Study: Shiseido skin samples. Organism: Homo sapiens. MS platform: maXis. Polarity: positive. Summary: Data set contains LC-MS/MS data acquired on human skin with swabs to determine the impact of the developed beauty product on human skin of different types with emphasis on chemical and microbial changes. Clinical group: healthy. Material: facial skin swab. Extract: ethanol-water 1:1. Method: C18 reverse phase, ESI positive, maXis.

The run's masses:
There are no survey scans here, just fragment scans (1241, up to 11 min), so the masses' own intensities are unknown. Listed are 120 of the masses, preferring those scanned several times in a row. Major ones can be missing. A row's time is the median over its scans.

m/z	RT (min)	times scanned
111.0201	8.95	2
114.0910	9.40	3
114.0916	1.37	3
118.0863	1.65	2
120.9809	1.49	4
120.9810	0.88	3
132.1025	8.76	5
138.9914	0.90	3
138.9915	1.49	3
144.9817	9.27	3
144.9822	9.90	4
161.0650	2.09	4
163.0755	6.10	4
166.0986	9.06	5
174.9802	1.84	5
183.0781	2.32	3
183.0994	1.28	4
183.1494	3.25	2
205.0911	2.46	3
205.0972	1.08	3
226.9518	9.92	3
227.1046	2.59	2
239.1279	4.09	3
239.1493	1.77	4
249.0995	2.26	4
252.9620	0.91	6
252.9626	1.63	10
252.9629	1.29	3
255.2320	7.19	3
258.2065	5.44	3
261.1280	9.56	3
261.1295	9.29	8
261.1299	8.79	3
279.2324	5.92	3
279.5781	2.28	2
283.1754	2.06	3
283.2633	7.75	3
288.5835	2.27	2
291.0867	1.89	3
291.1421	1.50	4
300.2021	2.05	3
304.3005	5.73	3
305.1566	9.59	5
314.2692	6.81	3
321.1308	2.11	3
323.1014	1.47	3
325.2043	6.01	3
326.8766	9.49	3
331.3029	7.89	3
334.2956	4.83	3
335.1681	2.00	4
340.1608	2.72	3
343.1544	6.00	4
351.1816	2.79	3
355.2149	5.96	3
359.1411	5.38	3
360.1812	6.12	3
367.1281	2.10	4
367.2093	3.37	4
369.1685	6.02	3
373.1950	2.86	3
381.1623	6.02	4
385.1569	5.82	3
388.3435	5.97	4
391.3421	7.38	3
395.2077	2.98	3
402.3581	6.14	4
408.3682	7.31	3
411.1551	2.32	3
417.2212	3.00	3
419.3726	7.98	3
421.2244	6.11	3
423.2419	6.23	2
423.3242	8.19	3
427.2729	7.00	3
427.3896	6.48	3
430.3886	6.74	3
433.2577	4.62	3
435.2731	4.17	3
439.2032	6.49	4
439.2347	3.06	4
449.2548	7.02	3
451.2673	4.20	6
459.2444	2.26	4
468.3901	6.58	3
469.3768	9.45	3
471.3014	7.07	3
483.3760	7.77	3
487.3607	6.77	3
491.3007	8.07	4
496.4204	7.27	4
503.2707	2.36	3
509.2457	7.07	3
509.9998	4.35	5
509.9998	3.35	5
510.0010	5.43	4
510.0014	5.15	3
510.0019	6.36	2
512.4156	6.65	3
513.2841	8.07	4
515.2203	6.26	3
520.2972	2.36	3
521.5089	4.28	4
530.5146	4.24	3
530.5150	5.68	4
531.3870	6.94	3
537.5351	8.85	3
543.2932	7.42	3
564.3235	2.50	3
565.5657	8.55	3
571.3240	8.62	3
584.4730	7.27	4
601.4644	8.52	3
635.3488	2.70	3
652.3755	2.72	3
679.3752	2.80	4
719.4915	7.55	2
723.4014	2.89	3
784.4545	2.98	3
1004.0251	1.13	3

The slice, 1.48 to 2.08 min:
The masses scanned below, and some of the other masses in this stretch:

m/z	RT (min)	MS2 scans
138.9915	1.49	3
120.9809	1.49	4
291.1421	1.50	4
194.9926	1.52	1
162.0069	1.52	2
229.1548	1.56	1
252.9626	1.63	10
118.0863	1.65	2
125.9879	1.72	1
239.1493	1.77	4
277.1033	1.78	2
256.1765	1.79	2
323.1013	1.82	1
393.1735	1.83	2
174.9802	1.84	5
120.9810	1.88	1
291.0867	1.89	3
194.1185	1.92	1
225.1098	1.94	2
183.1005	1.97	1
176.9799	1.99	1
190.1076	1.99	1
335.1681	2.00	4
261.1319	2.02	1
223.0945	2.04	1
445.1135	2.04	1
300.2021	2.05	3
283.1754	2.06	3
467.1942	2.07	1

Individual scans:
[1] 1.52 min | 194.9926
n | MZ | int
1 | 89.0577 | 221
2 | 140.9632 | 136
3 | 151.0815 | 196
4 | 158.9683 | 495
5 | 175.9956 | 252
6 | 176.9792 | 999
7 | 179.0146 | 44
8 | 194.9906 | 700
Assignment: Ion formula C6H4NaO6+; adduct and structure open. This scan alone may not settle the call. Estimated probability 0.94.
Chance of each structure for C6H4O6 [M+Na]+:
Tetrahydroxyquinone, O=C1C(O)=C(O)C(=O)C(O)=C1O (12%)
3,5-dihydroxy-4-oxo-4H-pyran-2-carboxylic acid, O=C(O)c1occ(O)c(=O)c1O (8%)
something else (80%)

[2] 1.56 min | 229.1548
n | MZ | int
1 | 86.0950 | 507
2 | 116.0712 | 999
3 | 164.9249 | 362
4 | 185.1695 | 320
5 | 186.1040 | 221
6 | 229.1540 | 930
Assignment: Tentatively H-Ile-Pro-OH, CCC(C)C(N)C(=O)N1CCCC1C(=O)O or a related isomer (C11H20N2O3, [M+H]+). Estimated probability 0.54.
Chance of each structure for C11H20N2O3 [M+H]+:
H-Ile-Pro-OH, CCC(C)C(N)C(=O)N1CCCC1C(=O)O (40%)
Leucylproline, CC(C)CC(N)C(=O)N1CCCC1C(=O)O (5%)
something else (55%)

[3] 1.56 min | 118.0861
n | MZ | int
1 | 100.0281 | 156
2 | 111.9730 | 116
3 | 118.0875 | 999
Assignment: Ion formula probably C5H12NO2+. This scan alone may not settle the call.

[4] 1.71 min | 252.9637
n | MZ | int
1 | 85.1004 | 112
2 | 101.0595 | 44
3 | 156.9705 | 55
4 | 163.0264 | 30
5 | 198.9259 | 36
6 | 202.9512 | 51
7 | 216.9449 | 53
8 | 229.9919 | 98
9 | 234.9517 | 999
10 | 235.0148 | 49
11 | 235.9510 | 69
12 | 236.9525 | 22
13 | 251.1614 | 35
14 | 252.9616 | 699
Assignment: Likely inorganic or metal-containing ion. Estimated probability 0.80.

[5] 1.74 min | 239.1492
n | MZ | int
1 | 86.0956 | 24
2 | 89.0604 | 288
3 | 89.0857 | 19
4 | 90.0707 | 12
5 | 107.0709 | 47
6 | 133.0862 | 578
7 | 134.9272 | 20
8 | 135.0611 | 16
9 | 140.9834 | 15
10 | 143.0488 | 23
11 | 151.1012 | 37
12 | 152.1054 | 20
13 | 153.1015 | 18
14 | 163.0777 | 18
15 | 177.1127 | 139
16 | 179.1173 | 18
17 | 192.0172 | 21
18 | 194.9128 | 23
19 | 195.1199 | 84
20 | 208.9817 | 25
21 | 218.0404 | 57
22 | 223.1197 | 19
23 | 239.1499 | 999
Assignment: [M+H]+ of C10H22O6, probably pentaethylene glycol, OCCOCCOCCOCCOCCO. This scan alone may not settle the call. Estimated probability 0.83.
Chance of each structure for C10H22O6 [M+H]+:
pentaethylene glycol, OCCOCCOCCOCCOCCO (83%)
something else (17%)

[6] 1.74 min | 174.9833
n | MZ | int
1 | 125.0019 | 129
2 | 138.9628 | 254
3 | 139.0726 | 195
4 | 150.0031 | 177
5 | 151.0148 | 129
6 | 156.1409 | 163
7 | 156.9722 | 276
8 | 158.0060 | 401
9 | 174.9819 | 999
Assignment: Likely inorganic or metal-containing ion. This scan alone may not settle the call. Estimated probability 0.72.

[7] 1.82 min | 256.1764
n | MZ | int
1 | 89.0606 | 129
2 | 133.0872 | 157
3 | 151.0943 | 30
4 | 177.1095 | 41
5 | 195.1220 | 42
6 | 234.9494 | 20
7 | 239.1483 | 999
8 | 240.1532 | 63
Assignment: Elutes with scan 5, and together they fit one molecule, C10H22O6, as [M+H]+ there and [M+NH4]+ here. [M+NH4]+ of C10H22O6; probably pentaethylene glycol, OCCOCCOCCOCCOCCO or a near isomer. Estimated probability 0.72.
Chance of each structure for C10H22O6 [M+NH4]+:
pentaethylene glycol, OCCOCCOCCOCCOCCO (44%)
something else (56%)

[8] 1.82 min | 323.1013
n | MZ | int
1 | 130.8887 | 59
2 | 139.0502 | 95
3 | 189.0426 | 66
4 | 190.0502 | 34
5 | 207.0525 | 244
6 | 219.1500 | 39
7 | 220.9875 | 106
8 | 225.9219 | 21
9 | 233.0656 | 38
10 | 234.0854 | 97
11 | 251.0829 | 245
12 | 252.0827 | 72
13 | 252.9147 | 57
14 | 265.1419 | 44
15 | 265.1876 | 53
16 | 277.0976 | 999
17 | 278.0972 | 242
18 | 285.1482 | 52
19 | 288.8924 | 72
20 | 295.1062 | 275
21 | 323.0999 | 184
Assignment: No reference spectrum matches. Formula: undetermined. Mass differences fit CO to 295.1062, CH2O2 to 277.0976.

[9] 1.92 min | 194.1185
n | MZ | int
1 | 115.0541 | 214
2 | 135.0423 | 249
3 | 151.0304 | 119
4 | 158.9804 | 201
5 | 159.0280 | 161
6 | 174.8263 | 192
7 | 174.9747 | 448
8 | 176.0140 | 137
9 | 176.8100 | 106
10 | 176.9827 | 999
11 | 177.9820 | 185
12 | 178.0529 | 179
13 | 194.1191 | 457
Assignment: Ion formula probably C11H16NO2+. This scan alone may not settle the call. Some main peaks are unassigned, so the spectrum may be mixed.

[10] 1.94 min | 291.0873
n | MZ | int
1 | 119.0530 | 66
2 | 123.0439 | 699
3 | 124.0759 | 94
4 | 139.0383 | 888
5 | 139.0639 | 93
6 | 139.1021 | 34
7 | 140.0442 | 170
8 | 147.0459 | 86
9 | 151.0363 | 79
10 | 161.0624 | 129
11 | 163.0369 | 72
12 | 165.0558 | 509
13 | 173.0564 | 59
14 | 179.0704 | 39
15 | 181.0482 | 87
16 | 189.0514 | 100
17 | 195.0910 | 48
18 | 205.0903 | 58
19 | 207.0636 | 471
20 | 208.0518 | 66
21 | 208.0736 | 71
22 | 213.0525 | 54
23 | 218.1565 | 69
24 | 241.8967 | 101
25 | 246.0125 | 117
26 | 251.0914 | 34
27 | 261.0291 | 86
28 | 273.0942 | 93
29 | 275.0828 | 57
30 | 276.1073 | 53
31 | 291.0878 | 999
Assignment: [M+H]+ of C15H14O6, probably epicatechin, Oc1cc(O)c2c(c1)OC(c1ccc(O)c(O)c1)C(O)C2. Estimated probability 0.80.
Chance of each structure for C15H14O6 [M+H]+:
epicatechin, Oc1cc(O)c2c(c1)OC(c1ccc(O)c(O)c1)C(O)C2 (80%)
something else (20%)

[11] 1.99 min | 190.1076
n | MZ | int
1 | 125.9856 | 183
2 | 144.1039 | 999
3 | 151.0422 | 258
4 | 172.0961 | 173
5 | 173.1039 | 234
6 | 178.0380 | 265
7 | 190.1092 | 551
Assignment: Ion formula C8H16NO4+; adduct and structure open. Estimated probability 1.00.

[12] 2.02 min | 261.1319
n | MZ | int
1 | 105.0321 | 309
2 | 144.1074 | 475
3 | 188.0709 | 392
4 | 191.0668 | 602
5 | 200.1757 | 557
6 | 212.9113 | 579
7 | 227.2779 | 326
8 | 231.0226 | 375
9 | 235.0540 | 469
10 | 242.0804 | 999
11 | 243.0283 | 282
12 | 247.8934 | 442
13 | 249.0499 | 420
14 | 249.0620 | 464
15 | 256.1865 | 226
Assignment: Ion formula probably C10H22NaO6+. Another ion of the same compound would help confirm this. Some main peaks are unassigned, so the spectrum may be mixed.

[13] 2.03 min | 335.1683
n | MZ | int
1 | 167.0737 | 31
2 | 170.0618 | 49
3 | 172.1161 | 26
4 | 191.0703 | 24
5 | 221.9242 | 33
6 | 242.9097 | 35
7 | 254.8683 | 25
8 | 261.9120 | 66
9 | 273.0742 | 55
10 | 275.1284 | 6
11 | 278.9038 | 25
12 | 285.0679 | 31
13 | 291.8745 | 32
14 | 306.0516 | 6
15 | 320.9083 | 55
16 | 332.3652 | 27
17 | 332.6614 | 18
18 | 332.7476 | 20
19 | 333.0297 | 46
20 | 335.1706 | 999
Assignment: Ion formula C13H28NaO8+; adduct and structure open. Another ion of the same compound would help confirm this.

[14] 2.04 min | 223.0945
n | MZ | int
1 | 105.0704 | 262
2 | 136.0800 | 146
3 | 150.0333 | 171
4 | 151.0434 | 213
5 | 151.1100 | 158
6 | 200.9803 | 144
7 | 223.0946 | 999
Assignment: Ion formula probably C12H15O4+. Possibly formed in the source.

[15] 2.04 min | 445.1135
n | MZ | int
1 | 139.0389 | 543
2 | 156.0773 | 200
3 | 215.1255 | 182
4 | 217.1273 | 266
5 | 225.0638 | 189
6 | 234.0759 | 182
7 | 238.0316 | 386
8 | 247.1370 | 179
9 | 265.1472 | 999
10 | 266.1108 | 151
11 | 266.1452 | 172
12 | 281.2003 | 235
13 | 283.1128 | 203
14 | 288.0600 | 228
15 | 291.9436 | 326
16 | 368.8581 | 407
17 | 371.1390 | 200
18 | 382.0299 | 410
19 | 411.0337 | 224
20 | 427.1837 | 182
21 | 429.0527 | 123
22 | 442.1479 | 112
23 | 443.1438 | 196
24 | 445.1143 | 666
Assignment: Ion formula C20H22NaO10+; adduct and structure open. Another ion of the same compound would help confirm this. Some main peaks are unassigned, so the spectrum may be mixed.

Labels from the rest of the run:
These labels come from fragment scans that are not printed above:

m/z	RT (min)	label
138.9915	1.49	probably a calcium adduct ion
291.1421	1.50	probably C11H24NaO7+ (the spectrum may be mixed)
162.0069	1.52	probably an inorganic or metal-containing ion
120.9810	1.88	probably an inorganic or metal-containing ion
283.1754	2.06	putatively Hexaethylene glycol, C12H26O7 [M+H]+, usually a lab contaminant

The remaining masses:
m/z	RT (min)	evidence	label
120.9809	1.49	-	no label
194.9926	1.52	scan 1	probably C6H4NaO6+
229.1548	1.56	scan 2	tentatively H-Ile-Pro-OH or an isomer, C11H20N2O3 [M+H]+
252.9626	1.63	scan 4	probably an inorganic or metal-containing ion
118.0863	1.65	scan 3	tentatively C5H12NO2+
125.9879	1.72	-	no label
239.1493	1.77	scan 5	likely pentaethylene glycol, C10H22O6 [M+H]+, usually a lab contaminant
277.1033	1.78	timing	probably [M+K]+ of the molecule that gives 239.1493 (likely pentaethylene glycol), usually a lab contaminant
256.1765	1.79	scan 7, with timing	probably [M+NH4]+ of the molecule that gives 239.1493 (likely pentaethylene glycol), usually a lab contaminant
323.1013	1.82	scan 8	no label
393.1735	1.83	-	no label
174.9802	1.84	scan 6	probably an inorganic or metal-containing ion
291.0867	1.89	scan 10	likely epicatechin, C15H14O6 [M+H]+
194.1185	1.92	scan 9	tentatively C11H16NO2+ (the spectrum may be mixed)
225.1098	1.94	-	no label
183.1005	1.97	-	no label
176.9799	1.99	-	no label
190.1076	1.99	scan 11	C8H16NO4+
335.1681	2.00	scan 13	probably C13H28NaO8+
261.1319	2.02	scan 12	tentatively C10H22NaO6+ (the spectrum may be mixed)
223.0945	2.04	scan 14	tentatively C12H15O4+
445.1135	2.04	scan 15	probably C20H22NaO10+ (the spectrum may be mixed)
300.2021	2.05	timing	probably [M+NH4]+ of the molecule that gives 283.1754 (putatively Hexaethylene glycol), usually a lab contaminant
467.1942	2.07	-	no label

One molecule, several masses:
- At 1.77 min, 3 masses probably come from one molecule, likely pentaethylene glycol (C10H22O6), usually a lab contaminant: 239.1493 [M+H]+, 256.1765 [M+NH4]+ and 277.1033 [M+K]+.
- At 2.06 min, 2 masses probably come from one molecule, putatively Hexaethylene glycol (C12H26O7), usually a lab contaminant: 283.1754 [M+H]+ and 300.2021 [M+NH4]+.